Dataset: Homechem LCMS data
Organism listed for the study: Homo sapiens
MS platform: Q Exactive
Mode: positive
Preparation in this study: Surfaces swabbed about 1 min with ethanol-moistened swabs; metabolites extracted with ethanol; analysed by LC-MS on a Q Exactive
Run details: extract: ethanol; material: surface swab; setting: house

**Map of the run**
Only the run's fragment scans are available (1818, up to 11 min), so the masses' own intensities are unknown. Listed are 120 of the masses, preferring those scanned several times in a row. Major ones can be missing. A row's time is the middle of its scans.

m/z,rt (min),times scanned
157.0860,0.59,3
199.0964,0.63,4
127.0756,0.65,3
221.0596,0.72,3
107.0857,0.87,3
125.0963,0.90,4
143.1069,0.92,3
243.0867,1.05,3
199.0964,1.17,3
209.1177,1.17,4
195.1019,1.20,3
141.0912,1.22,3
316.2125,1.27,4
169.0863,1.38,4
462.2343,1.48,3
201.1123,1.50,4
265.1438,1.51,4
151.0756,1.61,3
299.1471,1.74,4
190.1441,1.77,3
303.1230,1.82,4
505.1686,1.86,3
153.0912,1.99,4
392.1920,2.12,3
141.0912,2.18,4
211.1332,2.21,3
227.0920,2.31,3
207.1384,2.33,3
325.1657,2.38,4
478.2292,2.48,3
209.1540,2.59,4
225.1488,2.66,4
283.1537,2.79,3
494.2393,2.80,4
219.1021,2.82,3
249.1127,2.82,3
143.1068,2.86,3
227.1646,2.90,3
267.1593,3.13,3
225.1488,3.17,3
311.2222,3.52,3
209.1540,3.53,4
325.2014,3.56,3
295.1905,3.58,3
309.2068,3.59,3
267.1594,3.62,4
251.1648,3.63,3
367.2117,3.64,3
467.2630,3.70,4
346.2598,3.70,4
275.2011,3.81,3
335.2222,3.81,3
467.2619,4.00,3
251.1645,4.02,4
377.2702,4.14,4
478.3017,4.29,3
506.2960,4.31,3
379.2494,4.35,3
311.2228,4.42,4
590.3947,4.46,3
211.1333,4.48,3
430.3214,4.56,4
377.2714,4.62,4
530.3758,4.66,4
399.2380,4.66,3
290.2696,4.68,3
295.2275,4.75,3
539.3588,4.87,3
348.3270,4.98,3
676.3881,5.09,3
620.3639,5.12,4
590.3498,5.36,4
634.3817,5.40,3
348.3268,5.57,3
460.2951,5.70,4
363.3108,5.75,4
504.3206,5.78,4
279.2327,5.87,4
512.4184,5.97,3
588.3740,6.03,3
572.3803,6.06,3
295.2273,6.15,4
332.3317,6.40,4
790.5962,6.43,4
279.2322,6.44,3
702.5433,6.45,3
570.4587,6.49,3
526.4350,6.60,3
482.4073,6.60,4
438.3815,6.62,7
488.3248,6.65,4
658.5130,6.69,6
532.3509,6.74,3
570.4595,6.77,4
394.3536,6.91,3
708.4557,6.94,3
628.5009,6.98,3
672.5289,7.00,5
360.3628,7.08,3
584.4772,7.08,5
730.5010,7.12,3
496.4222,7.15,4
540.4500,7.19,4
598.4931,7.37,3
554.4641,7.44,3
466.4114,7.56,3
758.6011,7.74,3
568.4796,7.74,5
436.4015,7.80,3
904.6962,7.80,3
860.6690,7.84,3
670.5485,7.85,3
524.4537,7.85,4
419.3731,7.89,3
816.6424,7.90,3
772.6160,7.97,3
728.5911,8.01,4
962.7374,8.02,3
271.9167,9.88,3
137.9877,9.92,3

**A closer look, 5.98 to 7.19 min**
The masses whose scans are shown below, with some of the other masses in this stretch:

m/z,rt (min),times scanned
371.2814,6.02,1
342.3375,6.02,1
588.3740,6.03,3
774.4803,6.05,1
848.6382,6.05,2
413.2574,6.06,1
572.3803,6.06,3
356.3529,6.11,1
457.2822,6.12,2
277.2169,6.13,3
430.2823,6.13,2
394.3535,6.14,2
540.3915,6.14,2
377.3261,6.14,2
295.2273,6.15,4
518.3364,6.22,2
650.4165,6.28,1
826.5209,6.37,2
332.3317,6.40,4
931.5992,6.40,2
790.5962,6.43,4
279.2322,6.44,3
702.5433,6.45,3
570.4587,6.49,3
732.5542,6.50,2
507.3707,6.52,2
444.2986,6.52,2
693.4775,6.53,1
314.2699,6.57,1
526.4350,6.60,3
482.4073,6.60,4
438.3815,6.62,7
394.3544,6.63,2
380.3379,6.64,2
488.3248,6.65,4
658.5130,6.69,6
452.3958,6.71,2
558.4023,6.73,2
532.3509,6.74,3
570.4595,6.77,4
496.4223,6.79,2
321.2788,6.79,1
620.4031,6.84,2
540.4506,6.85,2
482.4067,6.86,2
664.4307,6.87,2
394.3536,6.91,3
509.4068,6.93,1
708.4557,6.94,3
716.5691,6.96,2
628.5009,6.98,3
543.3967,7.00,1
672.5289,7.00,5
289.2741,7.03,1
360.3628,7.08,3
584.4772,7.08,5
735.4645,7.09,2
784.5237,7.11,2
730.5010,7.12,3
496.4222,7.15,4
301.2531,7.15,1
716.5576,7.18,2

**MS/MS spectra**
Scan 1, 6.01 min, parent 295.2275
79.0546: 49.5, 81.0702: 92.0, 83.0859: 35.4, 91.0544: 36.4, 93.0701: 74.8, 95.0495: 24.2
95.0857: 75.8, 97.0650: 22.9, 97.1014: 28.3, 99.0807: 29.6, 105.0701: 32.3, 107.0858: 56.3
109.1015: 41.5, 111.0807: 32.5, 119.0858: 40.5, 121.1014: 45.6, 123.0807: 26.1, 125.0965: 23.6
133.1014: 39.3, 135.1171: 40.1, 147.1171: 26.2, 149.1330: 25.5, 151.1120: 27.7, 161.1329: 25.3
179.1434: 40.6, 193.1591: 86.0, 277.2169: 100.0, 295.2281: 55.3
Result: Ion formula C18H31O3+; adduct and structure open. Confidence 1.00.
Annotated peaks:
  79.0546: C6H7+
  81.0702: C6H9+
  83.0859: C6H11+
  91.0544: C7H7+
  93.0701: C7H9+
  95.0495: C6H7O+
  95.0857: C7H11+
  97.0650: C6H9O+
  97.1014: C7H13+
  99.0807: C6H11O+
  105.0701: C8H9+
  107.0858: C8H11+
  109.1015: C8H13+
  111.0807: C7H11O+
  119.0858: C9H11+
  121.1014: C9H13+
  123.0807: C8H11O+
  125.0965: C8H13O+
  133.1014: C10H13+
  135.1171: C10H15+
  147.1171: C11H15+
  149.1330: C11H17+
  151.1120: C10H15O+
  161.1329: C12H17+
  179.1434: C12H19O+
  193.1591: C13H21O+
  277.2169: C18H29O2+
  295.2281: precursor

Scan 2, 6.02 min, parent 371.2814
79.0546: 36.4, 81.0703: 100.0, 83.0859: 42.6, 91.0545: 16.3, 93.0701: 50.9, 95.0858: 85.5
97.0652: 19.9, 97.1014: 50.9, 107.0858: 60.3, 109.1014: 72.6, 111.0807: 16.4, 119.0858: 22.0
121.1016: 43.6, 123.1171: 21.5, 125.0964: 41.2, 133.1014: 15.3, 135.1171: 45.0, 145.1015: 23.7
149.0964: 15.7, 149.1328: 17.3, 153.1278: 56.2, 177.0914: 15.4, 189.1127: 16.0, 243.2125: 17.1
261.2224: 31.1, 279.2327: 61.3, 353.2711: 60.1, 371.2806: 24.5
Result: Ion formula C21H39O5+; adduct and structure open. Confidence 0.99.
Annotated peaks:
  79.0546: C6H7+
  81.0703: C6H9+
  83.0859: C6H11+
  91.0545: C7H7+
  93.0701: C7H9+
  95.0858: C7H11+
  97.0652: C6H9O+
  97.1014: C7H13+
  107.0858: C8H11+
  109.1014: C8H13+
  111.0807: C7H11O+
  119.0858: C9H11+
  121.1016: C9H13+
  123.1171: C9H15+
  125.0964: C8H13O+
  133.1014: C10H13+
  135.1171: C10H15+
  145.1015: C11H13+
  149.0964: C10H13O+
  149.1328: C11H17+
  153.1278: C10H17O+
  177.0914: C11H13O2+
  189.1127: C9H17O4+
  261.2224: C18H29O+
  279.2327: C18H31O2+
  371.2806: precursor

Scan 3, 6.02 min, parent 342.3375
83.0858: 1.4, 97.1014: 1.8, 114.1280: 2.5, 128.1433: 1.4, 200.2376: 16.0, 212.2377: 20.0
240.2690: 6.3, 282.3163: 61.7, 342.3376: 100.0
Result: Likely formula C21H43NO2 ([M+H]+, ion C21H44NO2+). Confidence 0.71. Class: Fatty Acyls.
Annotated peaks:
  114.1280: C7H16N+
  200.2376: C13H30N+
  212.2377: C14H30N+
  240.2690: C16H34N+
  282.3163: C19H40N+
  342.3376: precursor

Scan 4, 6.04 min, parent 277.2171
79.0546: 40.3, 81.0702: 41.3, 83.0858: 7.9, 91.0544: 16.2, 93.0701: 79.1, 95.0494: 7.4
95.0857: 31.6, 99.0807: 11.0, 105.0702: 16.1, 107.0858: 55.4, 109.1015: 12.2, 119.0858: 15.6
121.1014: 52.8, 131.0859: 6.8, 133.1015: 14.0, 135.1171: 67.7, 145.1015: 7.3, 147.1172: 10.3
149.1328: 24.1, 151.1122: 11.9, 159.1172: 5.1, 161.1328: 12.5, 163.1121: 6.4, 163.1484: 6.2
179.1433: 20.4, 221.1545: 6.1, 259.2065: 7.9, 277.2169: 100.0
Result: Ion formula C18H29O2+; adduct and structure open. Confidence 1.00.
Annotated peaks:
  79.0546: C6H7+
  81.0702: C6H9+
  83.0858: C6H11+
  91.0544: C7H7+
  93.0701: C7H9+
  95.0494: C6H7O+
  95.0857: C7H11+
  99.0807: C6H11O+
  105.0702: C8H9+
  107.0858: C8H11+
  109.1015: C8H13+
  119.0858: C9H11+
  121.1014: C9H13+
  131.0859: C10H11+
  133.1015: C10H13+
  135.1171: C10H15+
  145.1015: C11H13+
  147.1172: C11H15+
  149.1328: C11H17+
  151.1122: C10H15O+
  159.1172: C12H15+
  161.1328: C12H17+
  163.1121: C11H15O+
  163.1484: C12H19+
  179.1433: C12H19O+
  221.1545: C14H21O2+
  259.2065: C18H27O+
  277.2169: precursor

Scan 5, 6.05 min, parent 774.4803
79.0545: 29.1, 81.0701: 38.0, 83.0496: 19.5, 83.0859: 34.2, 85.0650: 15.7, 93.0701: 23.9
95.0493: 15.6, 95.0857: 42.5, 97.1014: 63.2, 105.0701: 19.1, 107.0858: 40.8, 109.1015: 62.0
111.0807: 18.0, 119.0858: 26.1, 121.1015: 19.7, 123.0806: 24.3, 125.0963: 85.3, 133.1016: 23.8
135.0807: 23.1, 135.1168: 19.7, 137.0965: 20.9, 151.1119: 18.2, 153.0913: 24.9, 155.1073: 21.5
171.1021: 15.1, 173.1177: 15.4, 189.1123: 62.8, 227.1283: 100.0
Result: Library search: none. Formula: undetermined. Small ions: 173.1177 C9H17O3+, 171.1021 C9H15O3+, 155.1073 C9H15O2+, 151.1119 C10H15O+, 137.0965 C9H13O+, 135.1168 C10H15+, 135.0807 C9H11O+, 133.1016 C10H13+, 125.0963 C8H13O+, 123.0806 C8H11O+, 121.1015 C9H13+, 119.0858 C9H11+, 111.0807 C7H11O+, 109.1015 C8H13+, 107.0858 C8H11+, 105.0701 C8H9+, 97.1014 C7H13+, 95.0857 C7H11+, 95.0493 C6H7O+, 93.0701 C7H9+, 85.0650 C5H9O+, 83.0859 C6H11+, 83.0496 C5H7O+, 81.0701 C6H9+, 79.0545 C6H7+.

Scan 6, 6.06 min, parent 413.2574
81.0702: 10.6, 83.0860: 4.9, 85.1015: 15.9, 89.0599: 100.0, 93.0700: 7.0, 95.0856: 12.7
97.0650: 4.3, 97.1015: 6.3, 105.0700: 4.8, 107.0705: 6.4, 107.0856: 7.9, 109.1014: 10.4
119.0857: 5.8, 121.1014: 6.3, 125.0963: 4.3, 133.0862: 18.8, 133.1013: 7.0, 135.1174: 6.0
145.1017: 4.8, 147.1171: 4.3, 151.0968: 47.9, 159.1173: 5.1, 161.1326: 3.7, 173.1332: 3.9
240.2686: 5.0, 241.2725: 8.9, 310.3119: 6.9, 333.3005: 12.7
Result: Ion formula C19H41O7S+; adduct and structure open. This ion alone may not settle the call. Confidence 0.94.
Annotated peaks:
  81.0702: C6H9+
  83.0860: C6H11+
  85.1015: C6H13+
  89.0599: C4H9O2+
  93.0700: C7H9+
  95.0856: C7H11+
  97.0650: C6H9O+
  97.1015: C7H13+
  105.0700: C8H9+
  107.0705: C4H11O3+
  107.0856: C8H11+
  109.1014: C8H13+
  119.0857: C9H11+
  121.1014: C9H13+
  125.0963: C8H13O+
  133.0862: C6H13O3+
  133.1013: C10H13+
  135.1174: C10H15+
  145.1017: C11H13+
  147.1171: C11H15+
  151.0968: C6H15O4+
  159.1173: C12H15+
  333.3005: C19H41O4+

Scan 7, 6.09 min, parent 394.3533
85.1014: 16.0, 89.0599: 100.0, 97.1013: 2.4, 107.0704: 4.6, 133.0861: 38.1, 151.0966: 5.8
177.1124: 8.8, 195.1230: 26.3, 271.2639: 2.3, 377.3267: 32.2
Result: Likely formula C21H44O5 ([M+NH4]+, ion C21H48NO5+). Confidence 0.94. Class: Organooxygen compounds.
Annotated peaks:
  85.1014: C6H13+
  107.0704: C4H11O3+
  151.0966: C6H15O4+
  195.1230: C8H19O5+
  377.3267: C21H45O5+
Candidates for C21H44O5 [M+NH4]+, with the chance of each:
  2-[2-[2-(2-tridecoxyethoxy)ethoxy]ethoxy]ethanol, CCCCCCCCCCCCCOCCOCCOCCOCCO 0.13
  2-[2-[2-(2-tridecan-7-yloxyethoxy)ethoxy]ethoxy]ethanol, CCCCCCC(CCCCCC)OCCOCCOCCOCCO 0.06
  CCCCCCCCCCCC(C)OCCOCCOCCOCCO (in silico) 0.04
  other 0.77

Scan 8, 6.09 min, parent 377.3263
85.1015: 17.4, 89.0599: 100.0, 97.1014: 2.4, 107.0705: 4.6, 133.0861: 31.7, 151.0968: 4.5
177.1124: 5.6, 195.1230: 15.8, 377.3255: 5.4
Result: Elutes with scan 7, and together they fit one molecule, C21H44O5, as [M+NH4]+ there and [M+H]+ here. So this ion is probably C21H45O5+.
Annotated peaks:
  85.1015: C6H13+
  107.0705: C4H11O3+
  151.0968: C6H15O4+
  195.1230: C8H19O5+
  377.3255: precursor
Candidates for C21H44O5 [M+H]+, with the chance of each:
  2-[2-[2-(2-tridecoxyethoxy)ethoxy]ethoxy]ethanol, CCCCCCCCCCCCCOCCOCCOCCOCCO 0.43
  2-[2-[2-[2-(11-methyldodecoxy)ethoxy]ethoxy]ethoxy]ethanol, CC(C)CCCCCCCCCCOCCOCCOCCOCCO 0.05
  other 0.52

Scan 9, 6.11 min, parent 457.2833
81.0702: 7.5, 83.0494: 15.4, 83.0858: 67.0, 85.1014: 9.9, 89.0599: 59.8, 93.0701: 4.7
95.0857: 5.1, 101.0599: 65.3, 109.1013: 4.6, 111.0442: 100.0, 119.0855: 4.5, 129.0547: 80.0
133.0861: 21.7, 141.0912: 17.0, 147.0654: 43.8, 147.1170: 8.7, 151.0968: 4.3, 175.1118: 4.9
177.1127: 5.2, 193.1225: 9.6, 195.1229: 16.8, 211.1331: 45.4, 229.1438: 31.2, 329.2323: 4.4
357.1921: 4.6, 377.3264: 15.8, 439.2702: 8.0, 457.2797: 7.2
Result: Ion formula C21H45O8S+; adduct and structure open. This ion alone may not settle the call. Confidence 0.94.
Annotated peaks:
  81.0702: C6H9+
  83.0494: C5H7O+
  83.0858: C6H11+
  85.1014: C6H13+
  89.0599: C4H9O2+
  93.0701: C7H9+
  95.0857: C7H11+
  101.0599: C5H9O2+
  109.1013: C8H13+
  111.0442: C6H7O2+
  119.0855: C9H11+
  129.0547: C6H9O3+
  133.0861: C6H13O3+
  141.0912: C8H13O2+
  147.0654: C6H11O4+
  147.1170: C11H15+
  151.0968: C6H15O4+
  175.1118: C12H15O+
  177.1127: C8H17O4+
  193.1225: C12H17O2+
  195.1229: C8H19O5+
  211.1331: C12H19O3+
  229.1438: C12H21O4+
  329.2323: C18H33O5+
  377.3264: C21H45O5+
  457.2797: precursor

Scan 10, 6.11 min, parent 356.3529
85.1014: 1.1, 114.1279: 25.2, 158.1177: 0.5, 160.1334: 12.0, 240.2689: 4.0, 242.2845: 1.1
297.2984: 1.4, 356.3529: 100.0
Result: Ion formula C22H46NO2+; adduct and structure open. Confidence 1.00.
Annotated peaks:
  85.1014: C6H13+
  114.1279: C7H16N+
  160.1334: C8H18NO2+
  240.2689: C16H34N+
  242.2845: C16H36N+
  356.3529: precursor

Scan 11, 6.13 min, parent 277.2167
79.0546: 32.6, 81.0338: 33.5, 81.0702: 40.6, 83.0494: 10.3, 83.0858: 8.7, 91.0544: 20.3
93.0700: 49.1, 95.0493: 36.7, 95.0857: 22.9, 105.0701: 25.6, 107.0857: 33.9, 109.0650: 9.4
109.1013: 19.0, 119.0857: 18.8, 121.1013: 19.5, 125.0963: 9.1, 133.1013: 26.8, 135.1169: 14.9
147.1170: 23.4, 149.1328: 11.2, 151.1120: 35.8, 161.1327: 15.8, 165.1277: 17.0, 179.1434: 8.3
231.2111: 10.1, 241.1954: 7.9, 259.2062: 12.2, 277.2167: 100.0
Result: Ion formula C18H29O2+; adduct and structure open. Confidence 1.00.
Annotated peaks:
  79.0546: C6H7+
  81.0338: C5H5O+
  81.0702: C6H9+
  83.0494: C5H7O+
  83.0858: C6H11+
  91.0544: C7H7+
  93.0700: C7H9+
  95.0493: C6H7O+
  95.0857: C7H11+
  105.0701: C8H9+
  107.0857: C8H11+
  109.0650: C7H9O+
  109.1013: C8H13+
  119.0857: C9H11+
  121.1013: C9H13+
  125.0963: C8H13O+
  133.1013: C10H13+
  135.1169: C10H15+
  147.1170: C11H15+
  149.1328: C11H17+
  151.1120: C10H15O+
  161.1327: C12H17+
  165.1277: C11H17O+
  179.1434: C12H19O+
  231.2111: C17H27+
  241.1954: C18H25+
  259.2062: C18H27O+
  277.2167: precursor

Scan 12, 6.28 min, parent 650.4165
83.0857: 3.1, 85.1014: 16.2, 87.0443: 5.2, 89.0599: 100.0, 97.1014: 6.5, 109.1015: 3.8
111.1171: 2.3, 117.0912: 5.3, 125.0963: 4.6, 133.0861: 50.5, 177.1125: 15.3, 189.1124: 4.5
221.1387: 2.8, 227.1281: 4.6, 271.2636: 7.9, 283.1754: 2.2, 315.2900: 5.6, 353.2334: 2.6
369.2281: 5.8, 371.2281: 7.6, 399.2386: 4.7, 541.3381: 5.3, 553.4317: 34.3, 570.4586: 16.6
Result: Tentatively CCCCCCCCCCCCCOCCOCCOCCOCCOCCOCCOCCOCCOS(=O)(=O)O or a related isomer (C29H60O12S, [M+NH4]+). Confidence 0.51. Class: Organic sulfuric acids and derivatives.
Annotated peaks:
  85.1014: C6H13+
  87.0443: C4H7O2+
  89.0599: C4H9O2+
  97.1014: C7H13+
  117.0912: C6H13O2+
  125.0963: C8H13O+
  133.0861: C6H13O3+
  177.1125: C8H17O4+
  189.1124: C9H17O4+
  227.1281: C12H19O4+
  271.2636: C17H35O2+
  315.2900: C19H39O3+
  371.2281: C16H35O9+
  553.4317: C29H61O9+
Candidates for C29H60O12S [M+NH4]+, with the chance of each:
  CCCCCCCCCCCCCOCCOCCOCCOCCOCCOCCOCCOCCOS(=O)(=O)O 0.40
  other 0.60

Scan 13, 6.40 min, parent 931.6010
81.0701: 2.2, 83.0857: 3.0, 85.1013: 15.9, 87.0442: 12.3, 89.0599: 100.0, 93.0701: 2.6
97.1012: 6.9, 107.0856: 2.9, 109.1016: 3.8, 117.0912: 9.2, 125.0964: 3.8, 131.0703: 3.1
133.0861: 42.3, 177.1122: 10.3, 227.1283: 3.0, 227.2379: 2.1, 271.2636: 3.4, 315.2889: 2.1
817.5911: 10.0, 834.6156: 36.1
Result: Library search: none. Formula: undetermined. Small ions: 133.0861 C6H13O3+, 117.0912 C6H13O2+, 97.1012 C7H13+, 89.0599 C4H9O2+, 87.0442 C4H7O2+, 85.1013 C6H13+. Often a marker: 133.0861 (polyethylene glycol unit), 89.0599 (polyethylene glycol unit); isomers are possible.

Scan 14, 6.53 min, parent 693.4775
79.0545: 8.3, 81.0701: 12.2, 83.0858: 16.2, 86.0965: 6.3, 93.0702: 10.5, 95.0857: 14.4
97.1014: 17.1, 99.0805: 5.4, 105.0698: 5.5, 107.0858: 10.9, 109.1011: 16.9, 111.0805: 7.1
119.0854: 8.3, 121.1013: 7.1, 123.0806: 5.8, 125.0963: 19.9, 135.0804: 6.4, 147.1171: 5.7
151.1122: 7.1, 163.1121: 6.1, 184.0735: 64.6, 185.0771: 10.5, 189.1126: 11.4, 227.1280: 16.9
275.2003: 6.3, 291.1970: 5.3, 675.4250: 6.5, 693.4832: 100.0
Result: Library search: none. Formula: undetermined. Small ions: 163.1121 C11H15O+, 151.1122 C10H15O+, 147.1171 C11H15+, 135.0804 C9H11O+, 125.0963 C8H13O+, 123.0806 C8H11O+, 121.1013 C9H13+, 119.0854 C9H11+, 111.0805 C7H11O+, 109.1011 C8H13+, 107.0858 C8H11+, 105.0698 C8H9+, 99.0805 C6H11O+, 97.1014 C7H13+, 95.0857 C7H11+, 93.0702 C7H9+, 86.0965 C5H12N+, 83.0858 C6H11+, 81.0701 C6H9+, 79.0545 C6H7+.

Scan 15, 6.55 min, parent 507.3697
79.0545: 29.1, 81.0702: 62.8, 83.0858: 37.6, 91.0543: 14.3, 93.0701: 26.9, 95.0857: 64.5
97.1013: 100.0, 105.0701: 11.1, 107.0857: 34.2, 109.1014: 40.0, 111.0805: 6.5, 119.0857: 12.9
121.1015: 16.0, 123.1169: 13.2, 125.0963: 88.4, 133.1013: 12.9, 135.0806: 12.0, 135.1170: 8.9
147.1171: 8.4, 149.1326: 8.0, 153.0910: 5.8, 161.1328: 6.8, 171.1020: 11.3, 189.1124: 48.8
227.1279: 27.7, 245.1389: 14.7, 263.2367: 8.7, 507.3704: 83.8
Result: Ion formula C30H51O6+; adduct and structure open. Confidence 0.98.
Annotated peaks:
  79.0545: C6H7+
  81.0702: C6H9+
  83.0858: C6H11+
  91.0543: C7H7+
  93.0701: C7H9+
  95.0857: C7H11+
  97.1013: C7H13+
  105.0701: C8H9+
  107.0857: C8H11+
  109.1014: C8H13+
  111.0805: C7H11O+
  119.0857: C9H11+
  121.1015: C9H13+
  123.1169: C9H15+
  125.0963: C8H13O+
  133.1013: C10H13+
  135.0806: C9H11O+
  135.1170: C10H15+
  147.1171: C11H15+
  149.1326: C11H17+
  153.0910: C9H13O2+
  161.1328: C12H17+
  171.1020: C9H15O3+
  189.1124: C9H17O4+
  227.1279: C12H19O4+
  245.1389: C12H21O5+
  263.2367: C18H31O+
  507.3704: precursor

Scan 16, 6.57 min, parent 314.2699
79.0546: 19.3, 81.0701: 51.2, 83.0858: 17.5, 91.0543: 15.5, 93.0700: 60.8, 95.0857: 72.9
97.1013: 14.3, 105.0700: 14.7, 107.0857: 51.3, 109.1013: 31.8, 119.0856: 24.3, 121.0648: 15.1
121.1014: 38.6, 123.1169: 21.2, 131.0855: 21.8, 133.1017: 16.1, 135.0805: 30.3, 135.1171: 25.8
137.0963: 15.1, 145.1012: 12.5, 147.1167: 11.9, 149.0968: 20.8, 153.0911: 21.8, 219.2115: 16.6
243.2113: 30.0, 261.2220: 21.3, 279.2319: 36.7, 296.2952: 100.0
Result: Best ion formula, uncertain: C18H36NO3+. Confidence 0.57.
Annotated peaks:
  79.0546: C6H7+
  81.0701: C6H9+
  83.0858: C6H11+
  91.0543: C7H7+
  93.0700: C7H9+
  95.0857: C7H11+
  97.1013: C7H13+
  105.0700: C8H9+
  107.0857: C8H11+
  109.1013: C8H13+
  119.0856: C9H11+
  121.0648: C8H9O+
  121.1014: C9H13+
  123.1169: C9H15+
  131.0855: C10H11+
  133.1017: C10H13+
  135.0805: C9H11O+
  135.1171: C10H15+
  137.0963: C9H13O+
  145.1012: C11H13+
  147.1167: C11H15+
  149.0968: C10H13O+
  153.0911: C9H13O2+
  219.2115: C16H27+
  243.2113: C18H27+
  261.2220: C18H29O+
  279.2319: C18H31O2+

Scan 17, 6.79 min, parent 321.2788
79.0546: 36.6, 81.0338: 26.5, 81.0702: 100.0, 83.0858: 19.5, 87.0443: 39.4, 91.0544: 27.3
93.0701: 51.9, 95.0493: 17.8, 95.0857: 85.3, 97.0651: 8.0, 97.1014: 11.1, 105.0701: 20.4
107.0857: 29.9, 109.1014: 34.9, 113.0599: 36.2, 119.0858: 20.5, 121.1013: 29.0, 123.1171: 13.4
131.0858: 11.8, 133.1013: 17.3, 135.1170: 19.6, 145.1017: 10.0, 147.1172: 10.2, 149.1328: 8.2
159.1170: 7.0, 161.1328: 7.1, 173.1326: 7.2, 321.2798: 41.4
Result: Level 3: related to FA 20:2, with +C (+12.0000 Da). So [M+H]+ of C21H36O2. Treat the relationship as a lead only.
Annotated peaks:
  79.0546: C6H7+
  81.0702: C6H9+
  83.0858: C6H11+
  91.0544: C7H7+
  93.0701: C7H9+
  95.0493: C6H7O+
  95.0857: C7H11+
  97.0651: C6H9O+
  97.1014: C7H13+
  105.0701: C8H9+
  107.0857: C8H11+
  109.1014: C8H13+
  119.0858: C9H11+
  121.1013: C9H13+
  123.1171: C9H15+
  131.0858: C10H11+
  133.1013: C10H13+
  135.1170: C10H15+
  145.1017: C11H13+
  147.1172: C11H15+
  149.1328: C11H17+
  159.1170: C12H15+
  161.1328: C12H17+
  173.1326: C13H17+
  321.2798: precursor

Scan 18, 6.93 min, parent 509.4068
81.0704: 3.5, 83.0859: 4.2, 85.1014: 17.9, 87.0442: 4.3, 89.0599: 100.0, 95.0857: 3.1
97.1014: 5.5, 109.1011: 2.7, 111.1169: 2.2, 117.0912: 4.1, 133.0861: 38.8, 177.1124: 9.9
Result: Ion formula C27H57O8+; adduct and structure open. Confidence 1.00. Class: Organooxygen compounds.
Annotated peaks:
  83.0859: C6H11+
  85.1014: C6H13+
  87.0442: C4H7O2+
  97.1014: C7H13+
  117.0912: C6H13O2+

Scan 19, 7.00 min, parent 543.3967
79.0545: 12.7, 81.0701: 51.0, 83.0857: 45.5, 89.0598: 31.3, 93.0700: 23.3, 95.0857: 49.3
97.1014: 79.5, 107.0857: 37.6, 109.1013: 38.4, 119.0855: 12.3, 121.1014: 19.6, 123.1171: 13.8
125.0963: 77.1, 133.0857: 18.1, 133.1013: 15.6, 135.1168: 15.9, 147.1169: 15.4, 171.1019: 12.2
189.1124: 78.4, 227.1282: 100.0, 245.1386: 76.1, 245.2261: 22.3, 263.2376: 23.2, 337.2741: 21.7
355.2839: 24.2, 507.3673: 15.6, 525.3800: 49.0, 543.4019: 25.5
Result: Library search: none. Formula: undetermined. Small ions: 171.1019 C9H15O3+, 147.1169 C11H15+, 135.1168 C10H15+, 133.1013 C10H13+, 125.0963 C8H13O+, 123.1171 C9H15+, 121.1014 C9H13+, 119.0855 C9H11+, 109.1013 C8H13+, 107.0857 C8H11+, 97.1014 C7H13+, 95.0857 C7H11+, 93.0700 C7H9+, 89.0598 C4H9O2+, 83.0857 C6H11+, 81.0701 C6H9+, 79.0545 C6H7+. Often a marker: 89.0598 (polyethylene glycol unit); isomers are possible.

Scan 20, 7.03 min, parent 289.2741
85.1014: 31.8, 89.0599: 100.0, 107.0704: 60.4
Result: Likely formula C17H36O3 ([M+H]+, ion C17H37O3+). Confidence 0.98.
Annotated peaks:
  85.1014: C6H13+
  107.0704: C4H11O3+

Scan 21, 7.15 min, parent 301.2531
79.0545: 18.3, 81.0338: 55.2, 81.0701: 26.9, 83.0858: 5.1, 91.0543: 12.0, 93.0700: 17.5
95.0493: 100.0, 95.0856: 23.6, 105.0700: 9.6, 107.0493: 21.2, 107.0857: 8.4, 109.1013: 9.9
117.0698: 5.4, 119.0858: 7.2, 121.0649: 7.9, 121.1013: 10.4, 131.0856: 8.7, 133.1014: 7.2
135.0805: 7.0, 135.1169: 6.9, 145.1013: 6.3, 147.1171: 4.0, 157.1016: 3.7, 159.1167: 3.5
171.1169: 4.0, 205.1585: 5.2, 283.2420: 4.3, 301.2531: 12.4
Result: Ion formula C21H33O+; adduct and structure open. Confidence 0.99.
Annotated peaks:
  79.0545: C6H7+
  81.0338: C5H5O+
  81.0701: C6H9+
  83.0858: C6H11+
  91.0543: C7H7+
  93.0700: C7H9+
  95.0493: C6H7O+
  95.0856: C7H11+
  105.0700: C8H9+
  107.0493: C7H7O+
  107.0857: C8H11+
  109.1013: C8H13+
  117.0698: C9H9+
  119.0858: C9H11+
  121.0649: C8H9O+
  121.1013: C9H13+
  131.0856: C10H11+
  133.1014: C10H13+
  135.0805: C9H11O+
  135.1169: C10H15+
  145.1013: C11H13+
  147.1171: C11H15+
  171.1169: C13H15+
  205.1585: C14H21O+
  283.2420: C21H31+
  301.2531: precursor
Candidates, with the chance of each:
  2-[(1E,8Z,11Z)-heptadeca-1,8,11-trienyl]furan, CCCCCC=CCC=CCCCCCC=Cc1ccco1 as [M+H]+ 0.44
  1,4-Epoxy-16-hydroxyheneicos-1,3,12,14-tetraene, CCCCCC(O)C=CC=CCCCCCCCc1ccco1 as [M+H-H2O]+ 0.09
  other 0.47

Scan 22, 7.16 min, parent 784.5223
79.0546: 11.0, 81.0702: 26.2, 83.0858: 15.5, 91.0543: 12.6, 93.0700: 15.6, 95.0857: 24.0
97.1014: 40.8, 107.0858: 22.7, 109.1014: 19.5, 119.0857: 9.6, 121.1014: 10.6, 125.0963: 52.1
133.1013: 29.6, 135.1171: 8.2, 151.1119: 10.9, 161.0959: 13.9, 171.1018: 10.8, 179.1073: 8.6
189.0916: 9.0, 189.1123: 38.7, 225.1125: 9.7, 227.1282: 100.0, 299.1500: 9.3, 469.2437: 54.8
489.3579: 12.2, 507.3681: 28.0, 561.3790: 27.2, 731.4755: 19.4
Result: Likely formula C42H70O12 ([M+NH4]+, ion C42H74NO12+). Confidence 0.94.
Annotated peaks:
  79.0546: C6H7+
  81.0702: C6H9+
  83.0858: C6H11+
  91.0543: C7H7+
  93.0700: C7H9+
  95.0857: C7H11+
  97.1014: C7H13+
  107.0858: C8H11+
  109.1014: C8H13+
  119.0857: C9H11+
  121.1014: C9H13+
  125.0963: C8H13O+
  133.1013: C10H13+
  135.1171: C10H15+
  151.1119: C10H15O+
  161.0959: C11H13O+
  171.1018: C9H15O3+
  179.1073: C11H15O2+
  189.0916: C12H13O2+
  189.1123: C9H17O4+
  225.1125: C12H17O4+
  227.1282: C12H19O4+
  299.1500: C15H23O6+
  469.2437: C24H37O9+
  489.3579: C30H49O5+
  507.3681: C30H51O6+
  561.3790: C33H53O7+
  731.4755: C42H67O10+

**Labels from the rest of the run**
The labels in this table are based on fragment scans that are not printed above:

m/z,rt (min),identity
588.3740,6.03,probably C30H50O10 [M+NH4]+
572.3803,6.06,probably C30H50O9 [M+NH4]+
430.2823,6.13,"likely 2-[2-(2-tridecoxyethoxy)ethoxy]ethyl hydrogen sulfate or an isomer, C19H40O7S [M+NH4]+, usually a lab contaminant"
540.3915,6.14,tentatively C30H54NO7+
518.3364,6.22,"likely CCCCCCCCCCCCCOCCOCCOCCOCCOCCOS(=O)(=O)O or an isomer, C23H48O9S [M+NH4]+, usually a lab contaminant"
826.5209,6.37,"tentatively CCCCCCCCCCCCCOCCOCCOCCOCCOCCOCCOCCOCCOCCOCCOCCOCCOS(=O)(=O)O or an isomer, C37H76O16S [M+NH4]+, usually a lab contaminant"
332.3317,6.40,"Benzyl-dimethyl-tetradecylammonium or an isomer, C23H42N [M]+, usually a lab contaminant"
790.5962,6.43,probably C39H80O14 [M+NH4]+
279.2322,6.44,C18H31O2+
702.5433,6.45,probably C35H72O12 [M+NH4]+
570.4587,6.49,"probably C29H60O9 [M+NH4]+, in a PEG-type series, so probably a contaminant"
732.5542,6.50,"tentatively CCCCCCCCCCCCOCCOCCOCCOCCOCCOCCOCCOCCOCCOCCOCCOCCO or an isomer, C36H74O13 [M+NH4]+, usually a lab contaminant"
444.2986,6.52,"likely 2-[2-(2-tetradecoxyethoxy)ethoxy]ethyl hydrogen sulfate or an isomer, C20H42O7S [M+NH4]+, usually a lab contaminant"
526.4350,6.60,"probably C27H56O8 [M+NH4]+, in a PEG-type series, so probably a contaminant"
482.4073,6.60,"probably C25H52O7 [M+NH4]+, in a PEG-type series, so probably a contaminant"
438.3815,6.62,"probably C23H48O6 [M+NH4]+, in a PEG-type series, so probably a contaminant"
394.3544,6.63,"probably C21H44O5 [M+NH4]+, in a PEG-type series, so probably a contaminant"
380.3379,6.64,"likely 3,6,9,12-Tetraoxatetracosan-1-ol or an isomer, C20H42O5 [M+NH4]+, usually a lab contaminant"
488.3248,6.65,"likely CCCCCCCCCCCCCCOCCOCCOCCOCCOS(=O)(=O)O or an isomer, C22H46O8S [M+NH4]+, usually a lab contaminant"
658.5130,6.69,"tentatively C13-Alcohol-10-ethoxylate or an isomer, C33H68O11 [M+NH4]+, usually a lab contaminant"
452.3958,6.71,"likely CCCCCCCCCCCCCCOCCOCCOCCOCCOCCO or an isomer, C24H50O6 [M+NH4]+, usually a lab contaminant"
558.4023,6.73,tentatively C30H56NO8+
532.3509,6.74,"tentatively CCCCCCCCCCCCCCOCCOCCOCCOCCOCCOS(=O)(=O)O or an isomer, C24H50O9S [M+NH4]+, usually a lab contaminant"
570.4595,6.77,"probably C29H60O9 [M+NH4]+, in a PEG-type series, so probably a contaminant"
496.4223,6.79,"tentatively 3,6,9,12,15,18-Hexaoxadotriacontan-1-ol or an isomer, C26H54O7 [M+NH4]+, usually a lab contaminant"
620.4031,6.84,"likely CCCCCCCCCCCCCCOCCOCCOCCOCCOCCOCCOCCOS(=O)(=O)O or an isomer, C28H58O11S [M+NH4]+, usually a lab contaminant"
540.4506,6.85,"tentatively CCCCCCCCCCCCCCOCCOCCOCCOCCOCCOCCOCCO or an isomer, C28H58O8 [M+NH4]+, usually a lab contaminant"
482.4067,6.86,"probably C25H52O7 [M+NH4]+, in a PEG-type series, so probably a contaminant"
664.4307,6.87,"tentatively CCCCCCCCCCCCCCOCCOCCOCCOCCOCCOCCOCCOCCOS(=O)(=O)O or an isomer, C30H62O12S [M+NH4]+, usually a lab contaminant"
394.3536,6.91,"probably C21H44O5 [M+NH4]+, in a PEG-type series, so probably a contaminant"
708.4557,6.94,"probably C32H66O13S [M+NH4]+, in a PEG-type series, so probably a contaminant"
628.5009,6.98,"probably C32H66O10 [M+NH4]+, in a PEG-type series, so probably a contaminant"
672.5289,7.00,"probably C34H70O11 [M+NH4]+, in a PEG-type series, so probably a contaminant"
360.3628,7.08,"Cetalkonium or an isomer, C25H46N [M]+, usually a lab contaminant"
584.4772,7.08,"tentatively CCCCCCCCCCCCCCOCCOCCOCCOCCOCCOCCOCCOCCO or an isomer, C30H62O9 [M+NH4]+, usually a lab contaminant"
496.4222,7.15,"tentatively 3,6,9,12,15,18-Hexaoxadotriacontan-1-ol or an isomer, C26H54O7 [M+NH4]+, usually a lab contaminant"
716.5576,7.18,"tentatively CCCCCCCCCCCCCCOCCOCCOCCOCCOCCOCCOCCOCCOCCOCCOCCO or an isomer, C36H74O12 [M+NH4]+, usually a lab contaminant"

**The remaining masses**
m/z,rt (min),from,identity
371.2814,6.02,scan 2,C21H39O5+
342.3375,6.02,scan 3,probably C21H43NO2 [M+H]+
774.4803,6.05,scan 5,unknown
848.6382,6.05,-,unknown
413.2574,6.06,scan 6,probably C19H41O7S+
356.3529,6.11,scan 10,C22H46NO2+
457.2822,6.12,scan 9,probably C21H45O8S+
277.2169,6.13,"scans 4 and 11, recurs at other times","C18H29O2+ (perhaps background, or a peak's tail)"
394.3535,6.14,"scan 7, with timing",probably [M+NH4]+ of the molecule that gives 377.3261 (C21H44O5)
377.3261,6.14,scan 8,probably C21H44O5 [M+H]+
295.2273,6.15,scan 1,C18H31O3+
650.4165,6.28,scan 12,"tentatively CCCCCCCCCCCCCOCCOCCOCCOCCOCCOCCOCCOCCOS(=O)(=O)O or an isomer, C29H60O12S [M+NH4]+, usually a lab contaminant"
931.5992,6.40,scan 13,unknown
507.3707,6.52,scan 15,C30H51O6+
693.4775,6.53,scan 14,unknown
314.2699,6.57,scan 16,tentatively C18H36NO3+
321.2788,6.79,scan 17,probably C21H36O2 [M+H]+
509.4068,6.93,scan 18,"C27H57O8+, in a PEG-type series, so probably a contaminant"
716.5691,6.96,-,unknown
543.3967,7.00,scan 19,unknown
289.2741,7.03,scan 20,"probably C17H36O3 [M+H]+, in a PEG-type series, so probably a contaminant"
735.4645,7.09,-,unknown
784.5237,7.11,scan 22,probably C42H70O12 [M+NH4]+
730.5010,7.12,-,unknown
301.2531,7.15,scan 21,C21H33O+

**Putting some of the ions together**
- At 6.14 min, 2 masses probably come from one molecule, C21H44O5: 377.3261 [M+H]+ and 394.3535 [M+NH4]+.